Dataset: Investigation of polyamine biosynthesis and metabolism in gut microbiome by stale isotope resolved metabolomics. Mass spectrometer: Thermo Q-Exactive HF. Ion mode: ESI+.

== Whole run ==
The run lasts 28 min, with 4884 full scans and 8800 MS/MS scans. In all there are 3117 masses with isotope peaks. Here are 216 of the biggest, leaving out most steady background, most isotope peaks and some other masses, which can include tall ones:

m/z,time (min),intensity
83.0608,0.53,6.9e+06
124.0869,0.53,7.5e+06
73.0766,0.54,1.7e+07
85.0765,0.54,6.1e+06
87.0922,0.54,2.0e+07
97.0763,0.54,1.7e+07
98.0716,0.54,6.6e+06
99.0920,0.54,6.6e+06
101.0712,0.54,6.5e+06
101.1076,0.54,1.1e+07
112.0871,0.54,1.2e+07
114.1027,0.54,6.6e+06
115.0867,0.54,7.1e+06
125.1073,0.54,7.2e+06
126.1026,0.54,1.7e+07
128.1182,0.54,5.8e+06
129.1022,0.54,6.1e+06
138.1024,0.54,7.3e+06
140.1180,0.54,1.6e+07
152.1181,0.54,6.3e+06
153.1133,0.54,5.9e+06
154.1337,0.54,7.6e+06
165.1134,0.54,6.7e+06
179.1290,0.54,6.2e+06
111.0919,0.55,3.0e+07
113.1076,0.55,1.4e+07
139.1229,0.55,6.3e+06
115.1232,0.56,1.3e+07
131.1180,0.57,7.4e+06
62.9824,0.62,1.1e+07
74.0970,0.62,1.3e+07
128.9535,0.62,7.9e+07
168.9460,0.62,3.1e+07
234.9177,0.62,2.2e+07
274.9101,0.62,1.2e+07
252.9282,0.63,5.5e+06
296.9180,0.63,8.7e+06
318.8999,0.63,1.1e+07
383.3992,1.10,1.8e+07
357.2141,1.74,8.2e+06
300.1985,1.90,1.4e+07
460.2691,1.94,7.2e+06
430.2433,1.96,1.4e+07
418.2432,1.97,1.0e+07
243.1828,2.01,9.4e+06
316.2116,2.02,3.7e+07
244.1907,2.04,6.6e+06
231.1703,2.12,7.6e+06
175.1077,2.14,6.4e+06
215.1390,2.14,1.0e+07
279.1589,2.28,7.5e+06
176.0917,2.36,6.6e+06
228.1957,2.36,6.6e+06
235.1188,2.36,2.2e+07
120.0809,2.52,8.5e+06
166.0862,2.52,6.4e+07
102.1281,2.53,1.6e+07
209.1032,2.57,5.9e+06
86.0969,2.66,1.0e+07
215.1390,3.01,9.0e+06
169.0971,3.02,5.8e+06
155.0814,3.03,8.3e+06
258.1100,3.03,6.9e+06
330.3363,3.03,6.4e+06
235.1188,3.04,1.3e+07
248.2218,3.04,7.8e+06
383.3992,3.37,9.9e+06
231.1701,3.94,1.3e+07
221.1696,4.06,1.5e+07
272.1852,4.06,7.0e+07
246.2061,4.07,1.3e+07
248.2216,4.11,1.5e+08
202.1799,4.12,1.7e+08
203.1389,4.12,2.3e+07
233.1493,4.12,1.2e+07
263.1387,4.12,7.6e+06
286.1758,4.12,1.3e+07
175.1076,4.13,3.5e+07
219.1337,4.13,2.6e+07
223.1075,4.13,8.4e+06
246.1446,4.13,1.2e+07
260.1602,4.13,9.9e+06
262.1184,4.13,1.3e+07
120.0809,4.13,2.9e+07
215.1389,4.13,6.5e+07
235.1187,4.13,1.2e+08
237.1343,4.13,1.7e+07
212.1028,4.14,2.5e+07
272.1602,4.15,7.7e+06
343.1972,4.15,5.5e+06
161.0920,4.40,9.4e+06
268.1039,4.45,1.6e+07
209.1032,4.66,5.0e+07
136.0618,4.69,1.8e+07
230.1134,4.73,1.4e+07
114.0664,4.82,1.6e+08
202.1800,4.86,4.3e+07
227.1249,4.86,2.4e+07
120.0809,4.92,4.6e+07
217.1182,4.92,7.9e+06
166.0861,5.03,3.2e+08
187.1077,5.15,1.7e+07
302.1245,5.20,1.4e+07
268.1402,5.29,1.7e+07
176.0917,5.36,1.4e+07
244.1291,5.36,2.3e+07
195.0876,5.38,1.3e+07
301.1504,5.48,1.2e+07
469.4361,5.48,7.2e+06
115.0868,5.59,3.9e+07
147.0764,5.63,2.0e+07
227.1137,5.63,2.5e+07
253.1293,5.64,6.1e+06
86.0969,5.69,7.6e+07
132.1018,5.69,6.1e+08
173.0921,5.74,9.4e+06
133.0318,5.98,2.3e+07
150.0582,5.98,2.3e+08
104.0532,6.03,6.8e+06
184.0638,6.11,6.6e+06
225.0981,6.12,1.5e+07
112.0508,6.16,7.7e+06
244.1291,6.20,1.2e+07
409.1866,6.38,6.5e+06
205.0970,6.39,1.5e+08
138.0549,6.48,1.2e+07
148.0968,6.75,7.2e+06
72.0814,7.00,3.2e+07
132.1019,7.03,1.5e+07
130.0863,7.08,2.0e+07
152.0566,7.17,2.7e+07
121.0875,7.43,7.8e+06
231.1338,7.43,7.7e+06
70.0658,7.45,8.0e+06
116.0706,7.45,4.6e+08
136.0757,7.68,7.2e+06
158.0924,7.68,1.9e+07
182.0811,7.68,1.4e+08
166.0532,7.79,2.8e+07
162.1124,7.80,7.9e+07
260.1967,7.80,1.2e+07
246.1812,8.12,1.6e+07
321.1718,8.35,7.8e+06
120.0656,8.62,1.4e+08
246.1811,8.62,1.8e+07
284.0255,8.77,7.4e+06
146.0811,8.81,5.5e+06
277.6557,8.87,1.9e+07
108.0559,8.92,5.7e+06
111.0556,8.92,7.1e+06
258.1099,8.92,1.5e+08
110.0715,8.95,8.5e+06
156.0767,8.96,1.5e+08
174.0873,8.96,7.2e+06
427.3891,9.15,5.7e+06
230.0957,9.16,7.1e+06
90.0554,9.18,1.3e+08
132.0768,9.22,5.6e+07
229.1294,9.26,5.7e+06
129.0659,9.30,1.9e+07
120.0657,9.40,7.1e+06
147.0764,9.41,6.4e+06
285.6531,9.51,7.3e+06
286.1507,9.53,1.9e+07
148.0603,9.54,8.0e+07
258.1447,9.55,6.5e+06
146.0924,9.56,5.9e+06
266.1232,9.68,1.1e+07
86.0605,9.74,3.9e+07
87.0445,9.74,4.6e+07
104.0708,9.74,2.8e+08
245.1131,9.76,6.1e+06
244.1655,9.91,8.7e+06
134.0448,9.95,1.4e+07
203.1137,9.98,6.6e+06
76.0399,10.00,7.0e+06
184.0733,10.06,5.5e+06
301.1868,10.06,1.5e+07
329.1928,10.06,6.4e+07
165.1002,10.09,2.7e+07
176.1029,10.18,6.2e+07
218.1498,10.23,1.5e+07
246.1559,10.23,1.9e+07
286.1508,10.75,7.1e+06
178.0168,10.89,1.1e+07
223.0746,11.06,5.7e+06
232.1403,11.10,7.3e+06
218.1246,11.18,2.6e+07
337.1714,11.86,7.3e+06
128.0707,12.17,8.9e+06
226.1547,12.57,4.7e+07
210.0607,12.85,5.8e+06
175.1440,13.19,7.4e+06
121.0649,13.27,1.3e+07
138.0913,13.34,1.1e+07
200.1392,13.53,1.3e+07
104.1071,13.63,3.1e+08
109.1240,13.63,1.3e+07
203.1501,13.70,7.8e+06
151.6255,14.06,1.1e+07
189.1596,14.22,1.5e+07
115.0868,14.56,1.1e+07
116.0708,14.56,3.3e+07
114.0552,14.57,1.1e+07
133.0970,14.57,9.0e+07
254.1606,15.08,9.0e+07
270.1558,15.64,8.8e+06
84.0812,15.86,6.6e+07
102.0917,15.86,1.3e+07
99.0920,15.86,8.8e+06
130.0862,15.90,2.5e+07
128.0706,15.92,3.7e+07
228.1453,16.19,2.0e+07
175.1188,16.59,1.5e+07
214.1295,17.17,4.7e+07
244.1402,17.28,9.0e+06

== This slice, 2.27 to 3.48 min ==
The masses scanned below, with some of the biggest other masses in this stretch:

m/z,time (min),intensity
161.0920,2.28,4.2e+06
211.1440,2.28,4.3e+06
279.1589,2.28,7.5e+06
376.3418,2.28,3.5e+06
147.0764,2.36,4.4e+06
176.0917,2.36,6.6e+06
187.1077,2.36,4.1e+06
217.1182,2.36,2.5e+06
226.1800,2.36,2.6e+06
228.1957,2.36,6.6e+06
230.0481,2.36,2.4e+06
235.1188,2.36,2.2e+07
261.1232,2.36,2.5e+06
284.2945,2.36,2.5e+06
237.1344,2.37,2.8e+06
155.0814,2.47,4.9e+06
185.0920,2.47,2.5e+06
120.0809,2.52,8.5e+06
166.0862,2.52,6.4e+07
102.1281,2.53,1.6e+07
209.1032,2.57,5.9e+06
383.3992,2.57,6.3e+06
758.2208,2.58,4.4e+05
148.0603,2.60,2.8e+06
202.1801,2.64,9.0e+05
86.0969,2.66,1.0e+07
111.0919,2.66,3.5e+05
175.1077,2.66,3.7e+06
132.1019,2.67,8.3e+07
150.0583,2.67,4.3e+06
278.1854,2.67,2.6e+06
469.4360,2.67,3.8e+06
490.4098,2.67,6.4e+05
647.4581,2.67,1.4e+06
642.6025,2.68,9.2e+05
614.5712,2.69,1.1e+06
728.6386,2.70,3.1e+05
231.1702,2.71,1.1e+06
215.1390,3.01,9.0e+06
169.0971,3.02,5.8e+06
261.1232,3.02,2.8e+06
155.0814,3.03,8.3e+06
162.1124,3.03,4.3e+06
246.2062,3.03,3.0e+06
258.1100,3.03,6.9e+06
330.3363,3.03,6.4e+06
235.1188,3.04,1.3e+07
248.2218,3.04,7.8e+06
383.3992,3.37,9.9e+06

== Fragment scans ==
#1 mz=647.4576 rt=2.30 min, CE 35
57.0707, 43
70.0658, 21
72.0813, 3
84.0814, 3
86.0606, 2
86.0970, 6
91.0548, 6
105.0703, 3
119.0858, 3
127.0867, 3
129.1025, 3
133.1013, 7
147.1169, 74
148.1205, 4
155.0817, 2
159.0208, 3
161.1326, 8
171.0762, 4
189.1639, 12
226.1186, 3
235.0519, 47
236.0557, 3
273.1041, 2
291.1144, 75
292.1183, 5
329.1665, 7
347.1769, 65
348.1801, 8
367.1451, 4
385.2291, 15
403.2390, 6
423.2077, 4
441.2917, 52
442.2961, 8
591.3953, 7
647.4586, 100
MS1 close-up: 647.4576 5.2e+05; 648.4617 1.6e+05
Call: Fragments with one fitting formula: 161.1326 C12H17+, 147.1169 C11H15+, 133.1013 C10H13+, 91.0548 C7H7+, 86.0970 C5H12N+, 70.0658 C4H8N+. Possible markers: 70.0658 (proline immonium).

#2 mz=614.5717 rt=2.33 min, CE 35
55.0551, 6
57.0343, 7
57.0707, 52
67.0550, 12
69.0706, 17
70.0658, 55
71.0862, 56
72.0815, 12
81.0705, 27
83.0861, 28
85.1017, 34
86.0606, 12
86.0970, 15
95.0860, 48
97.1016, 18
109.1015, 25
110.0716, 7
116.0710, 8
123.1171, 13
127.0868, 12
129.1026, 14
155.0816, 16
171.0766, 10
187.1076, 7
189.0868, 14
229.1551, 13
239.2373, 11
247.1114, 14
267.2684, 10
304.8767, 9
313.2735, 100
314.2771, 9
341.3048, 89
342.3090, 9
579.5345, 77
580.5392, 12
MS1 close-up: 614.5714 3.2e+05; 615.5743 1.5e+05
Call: The ion is C37H76NO5+. (p = 1.00). Class: Glycerolipids.
Peak assignments: 55.0551 C4H7+ | 57.0343 C3H5O+ | 57.0707 C4H9+ | 67.0550 C5H7+ | 69.0706 C5H9+ | 71.0862 C5H11+ | 81.0705 C6H9+ | 83.0861 C6H11+ | 85.1017 C6H13+ | 95.0860 C7H11+ | 97.1016 C7H13+ | 109.1015 C8H13+ | 123.1171 C9H15+ | 239.2373 C16H31O+ | 267.2684 C18H35O+ | 341.3048 C21H41O3+ | 579.5345 C37H71O4+ (H2O + NH3 lost)

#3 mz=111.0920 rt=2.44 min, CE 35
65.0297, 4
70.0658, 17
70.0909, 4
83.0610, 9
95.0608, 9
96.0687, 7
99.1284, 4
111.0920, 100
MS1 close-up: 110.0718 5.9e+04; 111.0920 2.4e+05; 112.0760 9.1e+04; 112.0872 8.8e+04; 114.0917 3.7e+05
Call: The ion is C6H11N2+. (p = 1.00).
Peak assignments: 70.0658 C4H8N+ (C2H3N lost) | 83.0610 C4H7N2+ (C2H4 lost) | 95.0608 C5H7N2+ (CH4 lost) | 111.0920 C6H11N2+ (precursor)

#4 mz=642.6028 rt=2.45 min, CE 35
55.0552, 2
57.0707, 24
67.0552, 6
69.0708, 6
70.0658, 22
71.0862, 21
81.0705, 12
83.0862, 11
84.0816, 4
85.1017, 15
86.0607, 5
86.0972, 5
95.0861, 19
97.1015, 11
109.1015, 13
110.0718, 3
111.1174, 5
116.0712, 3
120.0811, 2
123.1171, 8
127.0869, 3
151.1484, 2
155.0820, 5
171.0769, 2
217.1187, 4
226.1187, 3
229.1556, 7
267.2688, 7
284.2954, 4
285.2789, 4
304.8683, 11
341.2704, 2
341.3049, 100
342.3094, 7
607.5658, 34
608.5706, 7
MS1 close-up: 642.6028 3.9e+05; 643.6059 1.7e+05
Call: The ion is C39H80NO5+. (p = 1.00). Class: Glycerolipids.
Peak assignments: 57.0707 C4H9+ | 67.0552 C5H7+ | 69.0708 C5H9+ | 71.0862 C5H11+ | 81.0705 C6H9+ | 83.0862 C6H11+ | 85.1017 C6H13+ | 95.0861 C7H11+ | 97.1015 C7H13+ | 109.1015 C8H13+ | 111.1174 C8H15+ | 123.1171 C9H15+ | 267.2688 C18H35O+ | 341.3049 C21H41O3+ | 607.5658 C39H75O4+ (H2O + NH3 lost)

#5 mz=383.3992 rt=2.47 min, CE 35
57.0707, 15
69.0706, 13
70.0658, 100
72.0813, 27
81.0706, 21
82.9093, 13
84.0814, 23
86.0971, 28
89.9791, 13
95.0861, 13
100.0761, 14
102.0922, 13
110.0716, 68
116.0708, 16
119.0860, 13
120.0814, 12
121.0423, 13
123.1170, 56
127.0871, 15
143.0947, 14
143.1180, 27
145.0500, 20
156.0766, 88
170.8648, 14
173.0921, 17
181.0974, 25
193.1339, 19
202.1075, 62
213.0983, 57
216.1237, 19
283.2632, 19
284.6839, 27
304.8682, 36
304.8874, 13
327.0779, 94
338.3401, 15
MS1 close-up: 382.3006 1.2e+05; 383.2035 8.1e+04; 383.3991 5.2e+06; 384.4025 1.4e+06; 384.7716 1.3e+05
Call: Ion formula probably C24H51N2O+. This ion alone may not settle the call. Much of the strong signal is not assigned to this ion.

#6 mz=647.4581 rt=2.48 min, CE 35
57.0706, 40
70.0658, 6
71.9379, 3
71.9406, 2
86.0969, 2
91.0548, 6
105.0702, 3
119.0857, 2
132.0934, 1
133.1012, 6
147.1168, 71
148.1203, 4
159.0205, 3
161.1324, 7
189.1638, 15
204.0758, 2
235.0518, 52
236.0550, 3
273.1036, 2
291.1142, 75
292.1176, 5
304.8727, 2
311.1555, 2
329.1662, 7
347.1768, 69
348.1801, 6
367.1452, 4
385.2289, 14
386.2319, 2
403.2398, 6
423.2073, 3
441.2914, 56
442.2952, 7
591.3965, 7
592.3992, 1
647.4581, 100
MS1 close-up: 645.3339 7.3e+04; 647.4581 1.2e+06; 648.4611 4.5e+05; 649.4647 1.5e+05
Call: Tentatively Irgafos 168, CC(C)(C)c1ccc(OP(Oc2ccc(C(C)(C)C)cc2C(C)(C)C)Oc2ccc(C(C)(C)C)cc2C(C)(C)C)c(C(C)(C)C)c1 (C42H63O3P, [M+H]+). (p = 0.61). Class: Benzene and substituted derivatives.
Ranked candidates for C42H63O3P [M+H]+: Irgafos 168, CC(C)(C)c1ccc(OP(Oc2ccc(C(C)(C)C)cc2C(C)(C)C)Oc2ccc(C(C)(C)C)cc2C(C)(C)C)c(C(C)(C)C)c1 0.61 | tris(3,5-ditert-butylphenyl) phosphite, CC(C)(C)c1cc(OP(Oc2cc(C(C)(C)C)cc(C(C)(C)C)c2)Oc2cc(C(C)(C)C)cc(C(C)(C)C)c2)cc(C(C)(C)C)c1 0.04 | something else 0.35
Peak assignments: 57.0706 C4H9+ | 91.0548 C7H7+ | 133.1012 C10H13+ | 147.1168 C11H15+ | 161.1324 C12H17+ | 189.1638 C14H21+ | 235.0518 C12H12O3P+ | 291.1142 C16H20O3P+ | 403.2398 C24H36O3P+ | 591.3965 C38H56O3P+ (C4H8 lost) | 647.4581 C42H64O3P+ (precursor)

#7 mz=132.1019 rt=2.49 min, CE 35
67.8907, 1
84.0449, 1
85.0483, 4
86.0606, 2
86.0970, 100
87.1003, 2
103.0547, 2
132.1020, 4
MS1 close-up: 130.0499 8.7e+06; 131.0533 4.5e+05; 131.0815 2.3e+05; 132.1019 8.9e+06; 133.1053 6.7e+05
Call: The ion is C6H14NO2+. (p = 1.00). Class: Carboxylic acids and derivatives.
Peak assignments: 86.0970 C5H12N+ (CH2O2 lost) | 132.1020 C6H14NO2+ (precursor)

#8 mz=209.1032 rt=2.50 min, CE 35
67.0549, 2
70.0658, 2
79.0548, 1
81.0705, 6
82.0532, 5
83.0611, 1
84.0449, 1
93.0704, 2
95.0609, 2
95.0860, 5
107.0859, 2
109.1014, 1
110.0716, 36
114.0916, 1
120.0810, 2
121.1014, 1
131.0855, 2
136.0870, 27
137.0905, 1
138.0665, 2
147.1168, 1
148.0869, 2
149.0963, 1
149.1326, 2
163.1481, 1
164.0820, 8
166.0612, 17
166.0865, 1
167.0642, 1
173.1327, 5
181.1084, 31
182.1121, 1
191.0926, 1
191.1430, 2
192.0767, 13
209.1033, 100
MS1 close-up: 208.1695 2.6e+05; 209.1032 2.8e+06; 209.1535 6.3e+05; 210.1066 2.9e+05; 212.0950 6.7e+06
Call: The ion is C9H13N4O2+. (p = 1.00). Class: Carboxylic acids and derivatives.
Peak assignments: 67.0549 C5H7+ | 70.0658 C4H8N+ | 81.0705 C6H9+ | 93.0704 C7H9+ | 95.0609 C5H7N2+ | 95.0860 C7H11+ | 110.0716 C5H8N3+ (C4H5NO2 lost) | 120.0810 C8H10N+ (CH3N3O2 lost) | 136.0870 C7H10N3+ (C2H3NO2 lost) | 138.0665 C6H8N3O+ (C3H5NO lost) | 148.0869 C8H10N3+ (CH3NO2 lost) | 164.0820 C8H10N3O+ (CH3NO lost) | 166.0612 C7H8N3O2+ (C2H5N lost) | 181.1084 C8H13N4O+ (CO lost) | 192.0767 C9H10N3O2+ (NH3 lost) | 209.1033 C9H13N4O2+ (precursor)

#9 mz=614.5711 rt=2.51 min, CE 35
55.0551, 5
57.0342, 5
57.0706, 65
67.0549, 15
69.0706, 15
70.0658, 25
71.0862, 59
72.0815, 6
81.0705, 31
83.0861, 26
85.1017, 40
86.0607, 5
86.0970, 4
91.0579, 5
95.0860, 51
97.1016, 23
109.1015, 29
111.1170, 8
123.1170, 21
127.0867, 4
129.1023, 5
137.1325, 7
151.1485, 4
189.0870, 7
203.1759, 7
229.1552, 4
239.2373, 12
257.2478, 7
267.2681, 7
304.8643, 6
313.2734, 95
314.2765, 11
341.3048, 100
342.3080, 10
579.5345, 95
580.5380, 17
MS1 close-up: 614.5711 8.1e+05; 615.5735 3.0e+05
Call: The ion is C37H76NO5+. (p = 1.00). Class: Glycerolipids.
Peak assignments: 55.0551 C4H7+ | 57.0342 C3H5O+ | 57.0706 C4H9+ | 67.0549 C5H7+ | 69.0706 C5H9+ | 71.0862 C5H11+ | 81.0705 C6H9+ | 83.0861 C6H11+ | 85.1017 C6H13+ | 95.0860 C7H11+ | 97.1016 C7H13+ | 109.1015 C8H13+ | 111.1170 C8H15+ | 123.1170 C9H15+ | 137.1325 C10H17+ | 239.2373 C16H31O+ | 257.2478 C16H33O2+ | 267.2681 C18H35O+ | 341.3048 C21H41O3+ | 579.5345 C37H71O4+ (H2O + NH3 lost)

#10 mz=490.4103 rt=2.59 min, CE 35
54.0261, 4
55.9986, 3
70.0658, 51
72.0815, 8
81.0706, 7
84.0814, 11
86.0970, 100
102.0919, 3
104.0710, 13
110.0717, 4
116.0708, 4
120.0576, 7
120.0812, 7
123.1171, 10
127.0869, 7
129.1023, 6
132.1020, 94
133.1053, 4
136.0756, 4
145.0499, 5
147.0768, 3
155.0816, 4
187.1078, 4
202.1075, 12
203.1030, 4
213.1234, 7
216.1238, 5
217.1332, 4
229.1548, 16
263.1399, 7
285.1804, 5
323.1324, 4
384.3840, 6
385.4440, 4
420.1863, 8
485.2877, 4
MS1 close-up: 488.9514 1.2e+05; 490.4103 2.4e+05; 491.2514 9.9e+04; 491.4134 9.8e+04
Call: Formula candidates: C27H56NO6+, score 0.76. Assuming C27H56NO6+: assigned product ions: 384.3840 C24H50NO2+, 216.1238 C10H18NO4+, 202.1075 C9H16NO4+, 145.0499 C6H9O4+, 123.1171 C9H15+, 81.0706 C6H9+.

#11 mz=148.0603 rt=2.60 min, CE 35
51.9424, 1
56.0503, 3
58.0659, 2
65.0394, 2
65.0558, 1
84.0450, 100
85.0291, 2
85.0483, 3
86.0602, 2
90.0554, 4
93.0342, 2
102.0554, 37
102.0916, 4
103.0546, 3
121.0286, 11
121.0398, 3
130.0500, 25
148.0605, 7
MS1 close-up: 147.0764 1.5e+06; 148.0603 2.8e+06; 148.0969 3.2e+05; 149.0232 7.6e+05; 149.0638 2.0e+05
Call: [M+H]+, C5H9NO4, NC(CCC(=O)O)C(=O)O, glutamic acid [level 2] Isomers are not excluded. Belongs to Organic acids and derivatives / Carboxylic acids and derivatives.
Peak assignments: 56.0503 C3H6N+ (C2H4O4 lost) | 84.0450 C4H6NO+ (CH2O2 + H2O lost) | 85.0291 C4H5O2+ (CH5NO2 lost) | 102.0554 C4H8NO2+ (CH2O2 lost) | 130.0500 C5H8NO3+ (H2O lost) | 148.0605 C5H10NO4+ (precursor)

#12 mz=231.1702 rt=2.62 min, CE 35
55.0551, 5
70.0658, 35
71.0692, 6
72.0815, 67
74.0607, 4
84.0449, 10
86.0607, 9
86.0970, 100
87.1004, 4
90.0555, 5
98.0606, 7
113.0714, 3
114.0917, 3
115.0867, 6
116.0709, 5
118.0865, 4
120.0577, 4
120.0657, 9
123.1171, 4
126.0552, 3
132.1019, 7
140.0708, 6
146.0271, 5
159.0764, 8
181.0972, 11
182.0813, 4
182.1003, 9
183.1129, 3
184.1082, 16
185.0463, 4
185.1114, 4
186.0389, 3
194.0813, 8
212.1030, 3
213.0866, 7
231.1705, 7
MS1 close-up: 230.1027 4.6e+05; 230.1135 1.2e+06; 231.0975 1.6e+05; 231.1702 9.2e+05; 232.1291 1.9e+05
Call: C11H23N2O3+; most likely C11H22N2O3 as [M+H]+. No structure assigned. (p = 0.81). Class: Carboxylic acids and derivatives.
Ranked candidates for C11H22N2O3 [M+H]+: Valylleucine, CC(C)CC(NC(=O)C(N)C(C)C)C(=O)O 0.05 | Leucylvaline, CC(C)CC(N)C(=O)NC(C(=O)O)C(C)C 0.04 | H-Ile-Val-OH, CCC(C)C(N)C(=O)NC(C(=O)O)C(C)C 0.03 | something else 0.88
Peak assignments: 55.0551 C4H7+ | 70.0658 C4H8N+ | 72.0815 C4H10N+ | 84.0449 C4H6NO+ | 86.0607 C4H8NO+ | 86.0970 C5H12N+ | 90.0555 C3H8NO2+ | 98.0606 C5H8NO+ | 115.0867 C5H11N2O+ | 116.0709 C5H10NO2+ | 120.0657 C4H10NO3+ | 123.1171 C9H15+ | 132.1019 C6H14NO2+ (C5H9NO lost) | 159.0764 C6H11N2O3+ (C5H12 lost) | 231.1705 C11H23N2O3+ (precursor)

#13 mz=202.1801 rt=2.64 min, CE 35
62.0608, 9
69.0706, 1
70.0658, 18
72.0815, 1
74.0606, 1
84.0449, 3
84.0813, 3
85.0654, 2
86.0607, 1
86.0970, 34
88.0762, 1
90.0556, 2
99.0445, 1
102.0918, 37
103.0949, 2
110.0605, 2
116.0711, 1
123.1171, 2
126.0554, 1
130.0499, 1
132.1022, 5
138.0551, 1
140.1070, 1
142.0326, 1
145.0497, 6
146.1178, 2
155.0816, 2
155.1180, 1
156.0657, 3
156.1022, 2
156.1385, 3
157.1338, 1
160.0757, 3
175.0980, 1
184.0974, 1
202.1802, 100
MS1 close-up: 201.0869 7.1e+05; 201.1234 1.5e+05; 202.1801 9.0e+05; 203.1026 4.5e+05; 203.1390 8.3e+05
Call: C11H24NO2+; most likely C11H23NO2 as [M+H]+. No structure assigned. (p = 0.79).
Ranked candidates for C11H23NO2 [M+H]+: 4-Hydroxy-1-(2-hydroxyethyl)-2,2,6,6-tetramethylpiperidine, CC1(C)CC(O)CC(C)(C)N1CCO 0.12 | something else 0.88
Peak assignments: 62.0608 C2H8NO+ | 70.0658 C4H8N+ | 84.0449 C4H6NO+ | 84.0813 C5H10N+ | 85.0654 C5H9O+ | 86.0970 C5H12N+ | 90.0556 C3H8NO2+ | 102.0918 C5H12NO+ | 123.1171 C9H15+ | 132.1022 C6H14NO2+ (C5H10 lost) | 146.1178 C7H16NO2+ (C4H8 lost) | 156.1385 C9H18NO+ (C2H6O lost) | 202.1802 C11H24NO2+ (precursor)

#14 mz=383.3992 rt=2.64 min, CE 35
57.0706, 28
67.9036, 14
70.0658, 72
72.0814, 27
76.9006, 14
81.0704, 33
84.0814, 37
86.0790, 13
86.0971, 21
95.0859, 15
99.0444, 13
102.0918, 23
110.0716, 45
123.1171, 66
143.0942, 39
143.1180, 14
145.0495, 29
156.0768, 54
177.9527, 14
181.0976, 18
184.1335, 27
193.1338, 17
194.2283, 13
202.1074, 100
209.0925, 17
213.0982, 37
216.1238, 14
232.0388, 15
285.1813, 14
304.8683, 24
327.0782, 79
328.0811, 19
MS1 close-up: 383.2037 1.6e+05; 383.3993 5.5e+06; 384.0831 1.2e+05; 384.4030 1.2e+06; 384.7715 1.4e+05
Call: Ion formula probably C24H51N2O+. This ion alone may not settle the call. Much of the strong signal is not assigned to this ion.

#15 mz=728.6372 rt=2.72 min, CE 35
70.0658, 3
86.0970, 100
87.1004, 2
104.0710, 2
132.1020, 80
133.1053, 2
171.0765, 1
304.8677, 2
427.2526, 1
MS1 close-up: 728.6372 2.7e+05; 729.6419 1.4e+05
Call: Formula candidates: C43H86NO7+, score 0.44; C47H86NO2S+, score 0.15. Fragments with one fitting formula: 132.1020 C6H14NO2+, 86.0970 C5H12N+. Possible markers: 86.0970 (leucine or isoleucine immonium).

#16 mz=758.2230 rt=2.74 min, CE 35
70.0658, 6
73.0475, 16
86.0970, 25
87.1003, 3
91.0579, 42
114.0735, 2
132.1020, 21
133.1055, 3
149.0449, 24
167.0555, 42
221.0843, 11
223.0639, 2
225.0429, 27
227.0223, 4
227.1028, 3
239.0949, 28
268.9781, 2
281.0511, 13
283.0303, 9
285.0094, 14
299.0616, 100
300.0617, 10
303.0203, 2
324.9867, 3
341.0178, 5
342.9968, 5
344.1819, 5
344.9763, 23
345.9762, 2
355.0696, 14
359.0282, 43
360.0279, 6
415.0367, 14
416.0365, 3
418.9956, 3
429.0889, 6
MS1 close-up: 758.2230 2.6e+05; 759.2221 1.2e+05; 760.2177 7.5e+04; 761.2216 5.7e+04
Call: Fragments with one fitting formula: 149.0449 C5H9O5+, 132.1020 C6H14NO2+, 86.0970 C5H12N+, 70.0658 C4H8N+. Possible markers: 86.0970 (leucine or isoleucine immonium).

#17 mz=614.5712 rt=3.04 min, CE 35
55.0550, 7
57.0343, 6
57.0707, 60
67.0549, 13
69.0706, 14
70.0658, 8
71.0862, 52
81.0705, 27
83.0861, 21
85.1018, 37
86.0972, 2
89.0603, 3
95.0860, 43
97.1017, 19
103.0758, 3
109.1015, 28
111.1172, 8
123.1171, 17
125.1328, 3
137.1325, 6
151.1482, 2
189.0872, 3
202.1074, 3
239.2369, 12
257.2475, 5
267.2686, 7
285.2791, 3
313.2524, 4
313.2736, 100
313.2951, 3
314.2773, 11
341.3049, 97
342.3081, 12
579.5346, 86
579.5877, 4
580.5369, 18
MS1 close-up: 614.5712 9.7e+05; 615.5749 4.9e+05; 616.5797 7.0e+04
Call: Level 3: DG 16:0_18:0 | C37H72O5 | [M+NH4]+. The spectrum gives chain length, not branching or attachment site.
Peak assignments: 55.0550 C4H7+ | 57.0343 C3H5O+ | 57.0707 C4H9+ | 67.0549 C5H7+ | 69.0706 C5H9+ | 70.0658 C4H8N+ | 71.0862 C5H11+ | 81.0705 C6H9+ | 83.0861 C6H11+ | 85.1018 C6H13+ | 95.0860 C7H11+ | 97.1017 C7H13+ | 109.1015 C8H13+ | 111.1172 C8H15+ | 123.1171 C9H15+ | 137.1325 C10H17+ | 239.2369 C16H31O+ | 257.2475 C16H33O2+ | 267.2686 C18H35O+ | 313.2736 C19H37O3+ | 341.3049 C21H41O3+ | 579.5346 C37H71O4+ (H2O + NH3 lost)

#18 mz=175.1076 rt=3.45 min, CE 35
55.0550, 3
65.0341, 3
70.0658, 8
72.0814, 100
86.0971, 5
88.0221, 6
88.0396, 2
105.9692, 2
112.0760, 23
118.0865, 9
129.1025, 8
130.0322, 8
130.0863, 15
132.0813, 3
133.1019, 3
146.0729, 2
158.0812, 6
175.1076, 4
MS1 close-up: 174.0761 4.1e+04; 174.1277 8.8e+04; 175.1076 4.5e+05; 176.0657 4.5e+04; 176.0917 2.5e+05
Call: [M+H]+ of C7H14N2O3; a weak lead is Gly-Val, CC(C)C(NC(=O)CN)C(=O)O or something close to it. (p = 0.55). Class: Carboxylic acids and derivatives.
Peak assignments: 70.0658 C4H8N+ | 72.0814 C4H10N+ | 86.0971 C5H12N+ (C2H3NO3 lost) | 112.0760 C6H10NO+ (CH5NO2 lost) | 118.0865 C5H12NO2+ (C2H3NO lost) | 129.1025 C6H13N2O+ (CH2O2 lost) | 130.0863 C6H12NO2+ (CH3NO lost) | 158.0812 C7H12NO3+ (NH3 lost) | 175.1076 C7H15N2O3+ (precursor)

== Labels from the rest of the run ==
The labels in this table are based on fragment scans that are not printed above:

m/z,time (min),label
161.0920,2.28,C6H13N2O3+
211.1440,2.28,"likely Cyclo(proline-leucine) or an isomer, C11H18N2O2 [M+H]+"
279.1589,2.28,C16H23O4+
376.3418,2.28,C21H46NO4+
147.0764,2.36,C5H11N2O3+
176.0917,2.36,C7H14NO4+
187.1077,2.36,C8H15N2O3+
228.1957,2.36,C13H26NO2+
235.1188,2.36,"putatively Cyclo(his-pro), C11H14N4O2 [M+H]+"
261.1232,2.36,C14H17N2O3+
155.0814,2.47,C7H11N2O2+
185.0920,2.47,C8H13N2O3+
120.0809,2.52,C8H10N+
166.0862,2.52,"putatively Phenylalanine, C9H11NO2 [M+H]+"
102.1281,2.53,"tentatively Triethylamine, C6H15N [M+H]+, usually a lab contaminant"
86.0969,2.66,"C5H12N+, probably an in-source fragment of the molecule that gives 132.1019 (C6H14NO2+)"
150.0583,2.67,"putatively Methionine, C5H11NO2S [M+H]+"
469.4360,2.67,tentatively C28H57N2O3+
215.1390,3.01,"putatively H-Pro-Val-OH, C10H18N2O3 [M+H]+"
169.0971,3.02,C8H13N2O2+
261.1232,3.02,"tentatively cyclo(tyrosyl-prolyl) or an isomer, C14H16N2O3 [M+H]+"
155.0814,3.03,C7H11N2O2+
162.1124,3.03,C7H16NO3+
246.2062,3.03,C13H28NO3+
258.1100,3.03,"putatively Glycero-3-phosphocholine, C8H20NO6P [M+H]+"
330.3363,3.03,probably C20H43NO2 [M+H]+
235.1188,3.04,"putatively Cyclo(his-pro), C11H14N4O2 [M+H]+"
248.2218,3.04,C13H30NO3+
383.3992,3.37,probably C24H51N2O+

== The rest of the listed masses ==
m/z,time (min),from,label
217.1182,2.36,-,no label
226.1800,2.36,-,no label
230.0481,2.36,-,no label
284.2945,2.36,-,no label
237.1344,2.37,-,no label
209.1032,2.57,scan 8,C9H13N4O2+
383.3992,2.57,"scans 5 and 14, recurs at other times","tentatively C24H51N2O+ (the spectrum may be mixed) (perhaps background, or a peak's tail)"
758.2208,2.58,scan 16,no label
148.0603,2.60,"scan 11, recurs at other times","putatively glutamic acid, C5H9NO4 [M+H]+ (perhaps background, or a peak's tail)"
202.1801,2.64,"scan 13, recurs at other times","probably C11H23NO2 [M+H]+ (perhaps background, or a peak's tail)"
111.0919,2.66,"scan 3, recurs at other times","C6H11N2+ (perhaps background, or a peak's tail)"
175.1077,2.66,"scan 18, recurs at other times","tentatively Gly-Val or an isomer, C7H14N2O3 [M+H]+ (perhaps background, or a peak's tail)"
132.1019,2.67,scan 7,C6H14NO2+
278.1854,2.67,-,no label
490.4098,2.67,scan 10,no label
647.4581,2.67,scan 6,"tentatively Irgafos 168, C42H63O3P [M+H]+, usually a lab contaminant"
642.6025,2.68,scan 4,C39H80NO5+
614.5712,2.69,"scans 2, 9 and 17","DG 16:0_18:0, C37H72O5 [M+NH4]+"
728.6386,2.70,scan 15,no label
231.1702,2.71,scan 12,probably C11H22N2O3 [M+H]+